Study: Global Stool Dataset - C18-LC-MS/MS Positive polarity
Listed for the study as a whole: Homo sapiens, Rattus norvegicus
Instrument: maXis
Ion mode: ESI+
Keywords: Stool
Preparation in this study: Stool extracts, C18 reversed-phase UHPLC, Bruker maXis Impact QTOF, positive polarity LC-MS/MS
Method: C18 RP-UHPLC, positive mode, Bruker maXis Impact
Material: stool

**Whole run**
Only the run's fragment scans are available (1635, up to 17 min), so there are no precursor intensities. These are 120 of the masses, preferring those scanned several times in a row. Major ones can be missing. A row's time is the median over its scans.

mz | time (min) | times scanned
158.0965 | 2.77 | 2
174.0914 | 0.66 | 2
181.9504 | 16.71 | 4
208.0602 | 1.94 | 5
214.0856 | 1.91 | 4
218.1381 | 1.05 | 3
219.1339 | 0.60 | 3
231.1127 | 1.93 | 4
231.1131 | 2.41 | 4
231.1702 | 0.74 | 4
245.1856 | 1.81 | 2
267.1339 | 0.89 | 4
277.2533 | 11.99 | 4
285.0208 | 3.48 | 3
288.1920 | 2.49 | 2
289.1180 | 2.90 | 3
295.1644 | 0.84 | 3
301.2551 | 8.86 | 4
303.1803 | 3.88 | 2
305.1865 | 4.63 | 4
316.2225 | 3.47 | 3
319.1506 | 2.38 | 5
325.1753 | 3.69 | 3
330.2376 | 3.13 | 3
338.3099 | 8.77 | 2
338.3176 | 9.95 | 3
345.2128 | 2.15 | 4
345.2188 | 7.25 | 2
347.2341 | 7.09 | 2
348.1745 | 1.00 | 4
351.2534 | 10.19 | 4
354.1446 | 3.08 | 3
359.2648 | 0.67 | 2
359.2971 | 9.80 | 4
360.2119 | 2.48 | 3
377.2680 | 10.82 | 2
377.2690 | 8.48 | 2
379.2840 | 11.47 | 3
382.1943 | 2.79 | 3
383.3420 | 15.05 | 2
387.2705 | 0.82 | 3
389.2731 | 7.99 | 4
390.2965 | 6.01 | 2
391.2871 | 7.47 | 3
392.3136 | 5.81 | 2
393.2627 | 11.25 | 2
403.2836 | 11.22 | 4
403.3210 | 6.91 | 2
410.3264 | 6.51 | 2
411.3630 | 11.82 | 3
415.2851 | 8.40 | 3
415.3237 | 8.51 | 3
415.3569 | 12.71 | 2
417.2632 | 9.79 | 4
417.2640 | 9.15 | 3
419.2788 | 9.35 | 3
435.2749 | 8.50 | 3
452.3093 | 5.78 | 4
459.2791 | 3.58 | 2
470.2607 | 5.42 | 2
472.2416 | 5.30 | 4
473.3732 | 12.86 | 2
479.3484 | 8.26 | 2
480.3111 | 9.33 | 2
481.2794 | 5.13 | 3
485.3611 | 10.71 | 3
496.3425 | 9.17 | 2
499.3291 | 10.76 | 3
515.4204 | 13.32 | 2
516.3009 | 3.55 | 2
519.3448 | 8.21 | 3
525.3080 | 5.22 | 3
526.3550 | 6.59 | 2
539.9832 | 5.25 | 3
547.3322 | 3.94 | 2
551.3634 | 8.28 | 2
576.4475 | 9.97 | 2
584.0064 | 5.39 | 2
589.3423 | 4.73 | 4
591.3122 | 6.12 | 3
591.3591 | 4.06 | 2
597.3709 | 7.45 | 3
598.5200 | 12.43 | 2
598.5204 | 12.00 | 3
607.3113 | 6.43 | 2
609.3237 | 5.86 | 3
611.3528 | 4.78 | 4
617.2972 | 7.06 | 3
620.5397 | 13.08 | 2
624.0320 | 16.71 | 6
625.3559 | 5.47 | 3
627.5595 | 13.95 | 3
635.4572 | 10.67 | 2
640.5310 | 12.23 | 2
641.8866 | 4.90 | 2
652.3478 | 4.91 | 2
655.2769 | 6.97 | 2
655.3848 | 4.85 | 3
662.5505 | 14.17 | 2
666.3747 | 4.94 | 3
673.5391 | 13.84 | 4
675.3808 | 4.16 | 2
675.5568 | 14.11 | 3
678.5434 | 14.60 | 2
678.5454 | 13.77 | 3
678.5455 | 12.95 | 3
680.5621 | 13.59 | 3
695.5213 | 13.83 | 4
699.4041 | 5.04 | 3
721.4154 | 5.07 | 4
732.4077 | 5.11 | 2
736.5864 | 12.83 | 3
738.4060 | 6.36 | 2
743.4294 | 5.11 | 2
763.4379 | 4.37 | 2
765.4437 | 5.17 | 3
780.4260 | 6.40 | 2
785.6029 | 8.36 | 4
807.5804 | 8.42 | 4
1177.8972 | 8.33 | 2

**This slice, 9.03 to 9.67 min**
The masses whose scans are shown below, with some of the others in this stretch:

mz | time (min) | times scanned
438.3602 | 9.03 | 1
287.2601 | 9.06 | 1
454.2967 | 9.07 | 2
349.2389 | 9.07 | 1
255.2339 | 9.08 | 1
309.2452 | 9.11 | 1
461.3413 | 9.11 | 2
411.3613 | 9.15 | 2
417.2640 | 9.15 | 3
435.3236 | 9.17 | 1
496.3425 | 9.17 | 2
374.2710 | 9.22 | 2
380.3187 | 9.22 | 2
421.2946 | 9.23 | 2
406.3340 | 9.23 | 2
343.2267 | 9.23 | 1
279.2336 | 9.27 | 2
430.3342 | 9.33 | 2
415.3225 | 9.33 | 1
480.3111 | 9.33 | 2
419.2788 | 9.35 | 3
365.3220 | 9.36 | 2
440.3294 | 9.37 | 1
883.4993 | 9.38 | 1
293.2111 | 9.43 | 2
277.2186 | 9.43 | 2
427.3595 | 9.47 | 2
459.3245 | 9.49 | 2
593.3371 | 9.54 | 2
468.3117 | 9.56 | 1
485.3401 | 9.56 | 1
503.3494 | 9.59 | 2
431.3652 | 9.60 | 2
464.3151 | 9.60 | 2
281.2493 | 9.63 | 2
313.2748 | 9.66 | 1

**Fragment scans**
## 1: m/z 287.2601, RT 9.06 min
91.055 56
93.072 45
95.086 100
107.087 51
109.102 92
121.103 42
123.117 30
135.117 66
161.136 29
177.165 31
Ion formula probably C17H35O3+.
Assigned peaks:
- m/z 91.055 C7H7+
- m/z 95.086 C7H11+
- m/z 107.087 C8H11+
- m/z 109.102 C8H13+
- m/z 121.103 C9H13+
- m/z 123.117 C9H15+
- m/z 135.117 C10H15+

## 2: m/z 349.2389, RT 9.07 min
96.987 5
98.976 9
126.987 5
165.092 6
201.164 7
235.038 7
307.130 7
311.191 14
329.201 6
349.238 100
Ion formula probably C21H33O4+.

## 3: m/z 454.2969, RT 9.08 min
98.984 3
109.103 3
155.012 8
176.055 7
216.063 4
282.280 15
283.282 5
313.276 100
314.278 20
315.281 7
Level 3: LPE 16:0 | C21H44NO7P | [M+H]+. Branching and the place of the chain on the backbone are not determined.
Assigned peaks:
- m/z 282.280 C18H36NO+ loss of C3H9O6P
- m/z 313.276 C19H37O3+ loss of C2H8NO4P

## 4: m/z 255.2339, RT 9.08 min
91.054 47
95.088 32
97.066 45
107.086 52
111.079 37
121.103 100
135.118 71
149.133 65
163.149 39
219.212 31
Composition C16H31O2+; not identified further.
Assigned peaks:
- m/z 91.054 C7H7+
- m/z 95.088 C7H11+ loss of C9H20O2
- m/z 97.066 C6H9O+ loss of C10H22O
- m/z 107.086 C8H11+
- m/z 111.079 C7H11O+ loss of C9H20O
- m/z 121.103 C9H13+
- m/z 135.118 C10H15+
- m/z 219.212 C16H27+ loss of 2 H2O

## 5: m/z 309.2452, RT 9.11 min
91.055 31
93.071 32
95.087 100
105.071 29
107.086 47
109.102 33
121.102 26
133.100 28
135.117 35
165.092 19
Composition C19H33O3+; not identified further.
Assigned peaks:
- m/z 91.055 C7H7+
- m/z 93.071 C7H9+
- m/z 95.087 C7H11+
- m/z 105.071 C8H9+
- m/z 107.086 C8H11+
- m/z 109.102 C8H13+
- m/z 121.102 C9H13+ loss of C10H20O3
- m/z 135.117 C10H15+ loss of C9H18O3
- m/z 165.092 C10H13O2+ loss of C9H20O

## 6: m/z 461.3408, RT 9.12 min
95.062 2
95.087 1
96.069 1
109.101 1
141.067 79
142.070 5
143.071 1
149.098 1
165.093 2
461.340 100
Ion formula probably C27H45N2O4+.
Assigned peaks:
- m/z 141.067 C6H9N2O2+
- m/z 461.340 C27H45N2O4+ (precursor)

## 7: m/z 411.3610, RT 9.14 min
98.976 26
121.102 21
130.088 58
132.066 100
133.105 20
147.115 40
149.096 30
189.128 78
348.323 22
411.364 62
Ion formula probably C29H47O+. This scan alone may not settle the call. Much of the strong signal is not assigned to this ion.

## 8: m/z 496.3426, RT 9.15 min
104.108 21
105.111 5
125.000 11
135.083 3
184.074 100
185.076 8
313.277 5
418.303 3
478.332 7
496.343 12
Lipid: LPC 16:0 (C24H50NO7P, [M+H]+).
Assigned peaks:
- m/z 104.108 C5H14NO+
- m/z 125.000 C2H6O4P+
- m/z 313.277 C19H37O3+ loss of C5H14NO4P
- m/z 478.332 C24H49NO6P+ loss of H2O
- m/z 496.343 C24H51NO7P+ (precursor)

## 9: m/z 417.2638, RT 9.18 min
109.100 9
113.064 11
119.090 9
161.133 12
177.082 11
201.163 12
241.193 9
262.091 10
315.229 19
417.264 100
Ion formula probably C25H37O5+. This scan alone may not settle the call.

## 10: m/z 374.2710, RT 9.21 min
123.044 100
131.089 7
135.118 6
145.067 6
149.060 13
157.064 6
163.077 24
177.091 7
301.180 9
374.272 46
Composition C23H36NO3+; not identified further. Class: Phenols.
Assigned peaks:
- m/z 123.044 C7H7O2+
- m/z 135.118 C10H15+
- m/z 145.067 C10H9O+
- m/z 149.060 C9H9O2+
- m/z 157.064 C11H9O+
- m/z 163.077 C10H11O2+
- m/z 177.091 C11H13O2+ loss of C12H23NO
- m/z 301.180 C19H25O3+ loss of C4H11N
- m/z 374.272 C23H36NO3+ (precursor)

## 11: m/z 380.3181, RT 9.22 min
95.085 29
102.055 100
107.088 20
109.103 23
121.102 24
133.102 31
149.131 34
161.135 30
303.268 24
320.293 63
Composition C23H42NO3+; not identified further.
Assigned peaks:
- m/z 95.085 C7H11+
- m/z 102.055 C4H8NO2+
- m/z 107.088 C8H11+
- m/z 109.103 C8H13+
- m/z 121.102 C9H13+
- m/z 133.102 C10H13+
- m/z 161.135 C12H17+
- m/z 303.268 C21H35O+ loss of C2H7NO2
- m/z 320.293 C21H38NO+ loss of C2H4O2

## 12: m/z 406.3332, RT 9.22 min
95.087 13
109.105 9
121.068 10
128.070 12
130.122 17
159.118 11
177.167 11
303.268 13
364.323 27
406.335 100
Ion formula probably C25H44NO3+.

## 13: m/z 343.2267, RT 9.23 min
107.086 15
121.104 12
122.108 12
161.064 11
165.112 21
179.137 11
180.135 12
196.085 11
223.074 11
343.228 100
Ion formula probably C20H32NaO3+. This ion alone may not settle the call.

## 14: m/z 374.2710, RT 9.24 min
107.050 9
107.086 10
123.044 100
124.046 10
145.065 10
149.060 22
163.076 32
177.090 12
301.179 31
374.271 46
Composition C23H36NO3+; not identified further. Class: Phenols.
Assigned peaks:
- m/z 107.050 C7H7O+
- m/z 107.086 C8H11+
- m/z 123.044 C7H7O2+
- m/z 145.065 C10H9O+
- m/z 149.060 C9H9O2+
- m/z 163.076 C10H11O2+
- m/z 177.090 C11H13O2+ loss of C12H23NO
- m/z 301.179 C19H25O3+ loss of C4H11N
- m/z 374.271 C23H36NO3+ (precursor)

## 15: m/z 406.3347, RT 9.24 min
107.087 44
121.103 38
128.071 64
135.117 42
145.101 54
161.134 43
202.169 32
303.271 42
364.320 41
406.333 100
Ion formula probably C25H44NO3+.
Assigned peaks:
- m/z 107.087 C8H11+
- m/z 121.103 C9H13+
- m/z 128.071 C6H10NO2+
- m/z 135.117 C10H15+
- m/z 145.101 C11H13+
- m/z 161.134 C12H17+
- m/z 303.271 C21H35O+ loss of C4H9NO2
- m/z 364.320 C23H42NO2+ loss of C2H2O
- m/z 406.333 C25H44NO3+ (precursor)

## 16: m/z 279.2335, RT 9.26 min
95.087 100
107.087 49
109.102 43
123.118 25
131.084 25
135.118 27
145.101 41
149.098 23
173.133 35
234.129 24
Composition C18H31O2+; not identified further.
Assigned peaks:
- m/z 95.087 C7H11+ loss of C11H20O2
- m/z 107.087 C8H11+ loss of C10H20O2
- m/z 109.102 C8H13+ loss of C10H18O2
- m/z 123.118 C9H15+ loss of C9H16O2
- m/z 135.118 C10H15+ loss of C8H16O2
- m/z 145.101 C11H13+
- m/z 149.098 C10H13O+ loss of C8H18O

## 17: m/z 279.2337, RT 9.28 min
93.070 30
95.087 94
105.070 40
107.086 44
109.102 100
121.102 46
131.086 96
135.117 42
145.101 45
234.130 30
Composition C18H31O2+; not identified further.
Assigned peaks:
- m/z 93.070 C7H9+ loss of C11H22O2
- m/z 95.087 C7H11+ loss of C11H20O2
- m/z 105.070 C8H9+ loss of C10H22O2
- m/z 107.086 C8H11+ loss of C10H20O2
- m/z 109.102 C8H13+ loss of C10H18O2
- m/z 121.102 C9H13+ loss of C9H18O2
- m/z 131.086 C10H11+
- m/z 135.117 C10H15+ loss of C8H16O2
- m/z 145.101 C11H13+

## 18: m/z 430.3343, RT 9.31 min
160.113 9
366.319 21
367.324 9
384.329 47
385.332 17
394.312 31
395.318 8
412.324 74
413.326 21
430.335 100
Composition C27H44NO3+; not identified further.
Assigned peaks:
- m/z 160.113 C11H14N+
- m/z 366.319 C26H40N+ loss of CH2O2 + H2O
- m/z 384.329 C26H42NO+ loss of CH2O2
- m/z 394.312 C27H40NO+ loss of 2 H2O
- m/z 412.324 C27H42NO2+ loss of H2O
- m/z 430.335 C27H44NO3+ (precursor)

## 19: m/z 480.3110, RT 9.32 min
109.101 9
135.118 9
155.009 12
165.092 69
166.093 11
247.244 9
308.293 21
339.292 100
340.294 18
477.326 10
[M+H]+ of LPE 18:1, C23H46NO7P (rule-based lipid annotation).
Assigned peaks:
- m/z 109.101 C8H13+
- m/z 135.118 C10H15+
- m/z 165.092 C10H13O2+
- m/z 247.244 C18H31+
- m/z 308.293 C20H38NO+ loss of C3H9O6P
- m/z 339.292 C21H39O3+ loss of C2H8NO4P

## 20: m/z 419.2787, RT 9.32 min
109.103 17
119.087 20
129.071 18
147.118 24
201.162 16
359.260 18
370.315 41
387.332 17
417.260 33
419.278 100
Mass differences fit C2H4O2 to 359.260. Fragments with one fitting formula: 109.103 C8H13+.

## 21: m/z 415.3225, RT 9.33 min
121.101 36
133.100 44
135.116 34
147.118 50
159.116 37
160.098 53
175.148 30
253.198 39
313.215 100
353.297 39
Ion formula probably C27H43O3+.
Assigned peaks:
- m/z 121.101 C9H13+
- m/z 133.100 C10H13+
- m/z 135.116 C10H15+
- m/z 147.118 C11H15+
- m/z 159.116 C12H15+
- m/z 175.148 C13H19+
- m/z 253.198 C19H25+ loss of C8H18O3
- m/z 313.215 C21H29O2+ loss of C6H14O

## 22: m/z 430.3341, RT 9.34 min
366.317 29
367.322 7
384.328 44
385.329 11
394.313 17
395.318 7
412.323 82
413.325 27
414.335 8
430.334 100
Ion formula probably C27H44NO3+.
Assigned peaks:
- m/z 366.317 C26H40N+ loss of CH2O2 + H2O
- m/z 384.328 C26H42NO+ loss of CH2O2
- m/z 394.313 C27H40NO+ loss of 2 H2O
- m/z 412.323 C27H42NO2+ loss of H2O

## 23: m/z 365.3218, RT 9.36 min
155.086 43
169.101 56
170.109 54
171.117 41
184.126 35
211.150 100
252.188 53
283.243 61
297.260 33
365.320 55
Ion formula probably C27H41+.
Assigned peaks:
- m/z 155.086 C12H11+
- m/z 169.101 C13H13+ loss of C14H28
- m/z 171.117 C13H15+ loss of C14H26
- m/z 211.150 C16H19+ loss of C11H22
- m/z 283.243 C21H31+ loss of C6H10
- m/z 297.260 C22H33+ loss of C5H8
- m/z 365.320 C27H41+ (precursor)
Ranked candidates:
- 0.09 Cc1cc2c(c3c1C(C(C)CCCC(C)C)CC3)CCC1CC(O)CCC21C as [M+H-H2O]+
- 0.05 Cc1c2c(cc3c1CCC1(C)C3CCC1C(C)CCCC(C)C)C=CCC2 as [M+H]+
- 0.86 other

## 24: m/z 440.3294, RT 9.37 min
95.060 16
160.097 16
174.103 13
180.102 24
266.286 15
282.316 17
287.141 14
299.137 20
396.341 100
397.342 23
Mass differences fit CO2 to 396.341. Ranked ion formulas (unconfirmed): C27H42N3O2+, score 0.11.

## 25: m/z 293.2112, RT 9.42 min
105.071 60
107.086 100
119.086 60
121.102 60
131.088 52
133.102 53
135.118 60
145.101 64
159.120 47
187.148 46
Composition C18H29O3+; not identified further.
Assigned peaks:
- m/z 105.071 C8H9+ loss of C10H20O3
- m/z 107.086 C8H11+ loss of C10H18O3
- m/z 119.086 C9H11+ loss of C9H18O3
- m/z 121.102 C9H13+ loss of C9H16O3
- m/z 131.088 C10H11+ loss of C8H18O3
- m/z 133.102 C10H13+ loss of C8H16O3
- m/z 135.118 C10H15+ loss of C8H14O3
- m/z 145.101 C11H13+ loss of C7H16O3
- m/z 187.148 C14H19+ loss of C4H10O3

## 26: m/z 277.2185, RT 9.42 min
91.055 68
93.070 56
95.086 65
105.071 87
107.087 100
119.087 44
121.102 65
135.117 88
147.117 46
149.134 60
Composition C18H29O2+; not identified further. This scan alone may not settle the call.
Assigned peaks:
- m/z 91.055 C7H7+ loss of C11H22O2
- m/z 93.070 C7H9+ loss of C11H20O2
- m/z 95.086 C7H11+ loss of C11H18O2
- m/z 105.071 C8H9+ loss of C10H20O2
- m/z 107.087 C8H11+ loss of C10H18O2
- m/z 119.087 C9H11+ loss of C9H18O2
- m/z 121.102 C9H13+ loss of C9H16O2
- m/z 135.117 C10H15+ loss of C8H14O2
- m/z 147.117 C11H15+ loss of C7H14O2
- m/z 149.134 C11H17+ loss of C7H12O2

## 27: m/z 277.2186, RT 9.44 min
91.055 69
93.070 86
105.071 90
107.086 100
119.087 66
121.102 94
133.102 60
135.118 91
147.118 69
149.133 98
Composition C18H29O2+; not identified further.
Assigned peaks:
- m/z 91.055 C7H7+ loss of C11H22O2
- m/z 93.070 C7H9+ loss of C11H20O2
- m/z 105.071 C8H9+ loss of C10H20O2
- m/z 107.086 C8H11+ loss of C10H18O2
- m/z 119.087 C9H11+ loss of C9H18O2
- m/z 121.102 C9H13+ loss of C9H16O2
- m/z 133.102 C10H13+ loss of C8H16O2
- m/z 135.118 C10H15+ loss of C8H14O2
- m/z 147.118 C11H15+ loss of C7H14O2
- m/z 149.133 C11H17+ loss of C7H12O2

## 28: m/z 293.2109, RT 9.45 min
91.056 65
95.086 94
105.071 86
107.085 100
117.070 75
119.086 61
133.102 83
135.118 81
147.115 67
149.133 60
Ion formula probably C18H29O3+.
Assigned peaks:
- m/z 91.056 C7H7+
- m/z 95.086 C7H11+ loss of C11H18O3
- m/z 105.071 C8H9+ loss of C10H20O3
- m/z 107.085 C8H11+ loss of C10H18O3
- m/z 117.070 C9H9+ loss of C9H20O3
- m/z 119.086 C9H11+ loss of C9H18O3
- m/z 133.102 C10H13+ loss of C8H16O3
- m/z 135.118 C10H15+ loss of C8H14O3
- m/z 149.133 C11H17+ loss of C7H12O3

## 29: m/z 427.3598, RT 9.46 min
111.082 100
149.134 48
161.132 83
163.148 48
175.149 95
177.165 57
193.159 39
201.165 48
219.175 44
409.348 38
Composition C29H47O2+; not identified further.
Assigned peaks:
- m/z 111.082 C7H11O+
- m/z 149.134 C11H17+
- m/z 161.132 C12H17+
- m/z 163.148 C12H19+
- m/z 175.149 C13H19+
- m/z 177.165 C13H21+
- m/z 193.159 C13H21O+
- m/z 201.165 C15H21+
- m/z 219.175 C15H23O+
- m/z 409.348 C29H45O+ loss of H2O

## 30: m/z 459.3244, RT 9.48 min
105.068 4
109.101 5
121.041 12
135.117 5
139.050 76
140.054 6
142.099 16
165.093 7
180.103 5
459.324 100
Ion formula probably C27H43N2O4+.
Assigned peaks:
- m/z 105.068 C3H9N2O2+
- m/z 109.101 C8H13+
- m/z 121.041 C6H5N2O+
- m/z 135.117 C10H15+
- m/z 139.050 C6H7N2O2+
- m/z 165.093 C10H13O2+
- m/z 180.103 C10H14NO2+
- m/z 459.324 C27H43N2O4+ (precursor)
Ranked candidates for C27H42N2O4 [M+H]+:
- 0.36 COCC12CCC(C)(O)CC1CCC1C3CCC(C(=O)Cn4cc(OC)cn4)C3(C)CCC12
- 0.24 COCC1(O)CCC2(C)C(CCC3C2CCC2(C)C(C(=O)Cn4cc(OC)cn4)CCC32)C1
- 0.03 COCC1CCC2(C)C(CCC3C2CCC2(C)C(C(=O)CN=CC(=CN)C(=O)O)CCC32)C1
- 0.37 other

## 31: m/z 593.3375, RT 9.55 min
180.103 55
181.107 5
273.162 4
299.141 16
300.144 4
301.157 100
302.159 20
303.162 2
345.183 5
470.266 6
Likely formula C33H44N4O6 ([M+H]+, ion C33H45N4O6+). Class: Tetrapyrroles and derivatives.
Assigned peaks:
- m/z 180.103 C10H14NO2+
- m/z 273.162 C16H21N2O2+
Ranked candidates for C33H44N4O6 [M+H]+:
- 0.45 Urobilinogen, CCC1=C(C)C(Cc2[nH]c(Cc3[nH]c(CC4NC(=O)C(C)=C4CC)c(C)c3CCC(=O)O)c(CCC(=O)O)c2C)NC1=O
- 0.55 other

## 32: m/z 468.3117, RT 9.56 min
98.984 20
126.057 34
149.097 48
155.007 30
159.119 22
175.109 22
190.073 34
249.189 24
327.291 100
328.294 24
Level 3: LPE 17:0 | C22H46NO7P | [M+H]+. The spectrum gives chain length, not branching or attachment site.
Assigned peaks:
- m/z 98.984 H4O4P+
- m/z 126.057 C6H8NO2+
- m/z 149.097 C10H13O+
- m/z 159.119 C12H15+
- m/z 327.291 C20H39O3+ loss of C2H8NO4P

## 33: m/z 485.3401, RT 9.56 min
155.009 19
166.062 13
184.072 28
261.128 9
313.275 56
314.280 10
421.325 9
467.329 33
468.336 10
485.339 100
Mass differences fit H2O to 467.329, CH2O2 + H2O to 421.325.

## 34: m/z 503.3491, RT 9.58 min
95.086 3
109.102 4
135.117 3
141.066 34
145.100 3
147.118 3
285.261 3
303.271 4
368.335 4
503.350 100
Ranked ion formulas (unconfirmed): C29H47N2O5+, score 0.32.

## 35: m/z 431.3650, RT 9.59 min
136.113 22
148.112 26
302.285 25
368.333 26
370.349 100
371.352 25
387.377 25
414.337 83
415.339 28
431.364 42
Composition C27H47N2O2+; not identified further.
Assigned peaks:
- m/z 136.113 C9H14N+
- m/z 148.112 C10H14N+
- m/z 302.285 C21H36N+ loss of C6H11NO2
- m/z 368.333 C26H42N+ loss of CH5NO2
- m/z 370.349 C26H44N+ loss of CH3NO2
- m/z 387.377 C26H47N2+ loss of CO2
- m/z 414.337 C27H44NO2+ loss of NH3
- m/z 431.364 C27H47N2O2+ (precursor)

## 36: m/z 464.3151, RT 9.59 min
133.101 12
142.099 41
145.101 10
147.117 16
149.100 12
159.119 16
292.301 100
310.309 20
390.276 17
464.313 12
Tentatively the lipid LPE O-18:2 (C23H46NO6P, [M+H]+).
Assigned peaks:
- m/z 133.101 C10H13+
- m/z 145.101 C11H13+
- m/z 147.117 C11H15+
- m/z 159.119 C12H15+
- m/z 292.301 C20H38N+ loss of C3H9O6P
- m/z 310.309 C20H40NO+ loss of C3H7O5P
- m/z 390.276 C20H41NO4P+ loss of C3H6O2
- m/z 464.313 C23H47NO6P+ (precursor)

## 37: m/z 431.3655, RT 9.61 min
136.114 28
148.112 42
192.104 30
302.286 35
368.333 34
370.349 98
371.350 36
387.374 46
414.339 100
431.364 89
Composition C27H47N2O2+; not identified further.
Assigned peaks:
- m/z 136.114 C9H14N+
- m/z 148.112 C10H14N+
- m/z 192.104 C11H14NO2+
- m/z 302.286 C21H36N+ loss of C6H11NO2
- m/z 368.333 C26H42N+ loss of CH5NO2
- m/z 370.349 C26H44N+ loss of CH3NO2
- m/z 387.374 C26H47N2+ loss of CO2
- m/z 414.339 C27H44NO2+ loss of NH3
- m/z 431.364 C27H47N2O2+ (precursor)

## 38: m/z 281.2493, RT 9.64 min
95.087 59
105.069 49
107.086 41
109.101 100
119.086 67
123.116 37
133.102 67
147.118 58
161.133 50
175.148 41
Level 3: C18H32O2 | [M+H]+ | FA 18:2 or isomer. Compound class: fatty acid.
Assigned peaks:
- m/z 95.087 C7H11+ loss of C11H22O2
- m/z 105.069 C8H9+
- m/z 107.086 C8H11+ loss of C10H22O2
- m/z 109.101 C8H13+ loss of C10H20O2
- m/z 119.086 C9H11+
- m/z 123.116 C9H15+ loss of C9H18O2
- m/z 133.102 C10H13+
- m/z 147.118 C11H15+

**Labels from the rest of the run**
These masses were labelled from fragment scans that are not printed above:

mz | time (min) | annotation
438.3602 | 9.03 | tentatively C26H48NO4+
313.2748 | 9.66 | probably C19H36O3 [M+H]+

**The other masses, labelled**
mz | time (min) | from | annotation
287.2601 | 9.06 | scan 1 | tentatively C17H35O3+
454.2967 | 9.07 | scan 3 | LPE 16:0, C21H44NO7P [M+H]+
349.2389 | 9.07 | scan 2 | tentatively C21H33O4+
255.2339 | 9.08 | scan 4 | C16H31O2+
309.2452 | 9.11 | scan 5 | C19H33O3+
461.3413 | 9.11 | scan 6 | tentatively C27H45N2O4+
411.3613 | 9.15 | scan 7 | tentatively C29H47O+ (the spectrum may be mixed)
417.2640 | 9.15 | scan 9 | tentatively C25H37O5+
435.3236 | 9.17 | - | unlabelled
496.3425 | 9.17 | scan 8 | LPC 16:0, C24H50NO7P [M+H]+
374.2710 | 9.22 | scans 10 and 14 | C23H36NO3+
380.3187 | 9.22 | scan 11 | C23H42NO3+
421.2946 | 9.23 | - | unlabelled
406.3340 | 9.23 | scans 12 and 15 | tentatively C25H44NO3+
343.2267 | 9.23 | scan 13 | tentatively C20H32NaO3+
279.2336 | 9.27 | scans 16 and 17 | C18H31O2+
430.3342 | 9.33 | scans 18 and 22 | C27H44NO3+
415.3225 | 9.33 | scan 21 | tentatively C27H43O3+
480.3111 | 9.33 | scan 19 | LPE 18:1, C23H46NO7P [M+H]+
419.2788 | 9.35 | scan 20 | unlabelled
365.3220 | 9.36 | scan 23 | tentatively C27H41+
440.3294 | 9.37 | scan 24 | unlabelled
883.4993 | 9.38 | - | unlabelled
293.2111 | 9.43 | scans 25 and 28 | C18H29O3+
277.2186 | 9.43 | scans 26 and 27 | probably C18H29O2+
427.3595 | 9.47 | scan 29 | C29H47O2+
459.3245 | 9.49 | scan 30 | tentatively C27H43N2O4+
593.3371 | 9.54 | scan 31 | probably C33H44N4O6 [M+H]+
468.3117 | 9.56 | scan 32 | LPE 17:0, C22H46NO7P [M+H]+
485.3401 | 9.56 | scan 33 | unlabelled
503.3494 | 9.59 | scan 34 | unlabelled
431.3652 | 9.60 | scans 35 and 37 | C27H47N2O2+
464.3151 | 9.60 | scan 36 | tentatively LPE O-18:2, C23H46NO6P [M+H]+
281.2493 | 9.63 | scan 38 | tentatively FA 18:2 or an isomer, C18H32O2 [M+H]+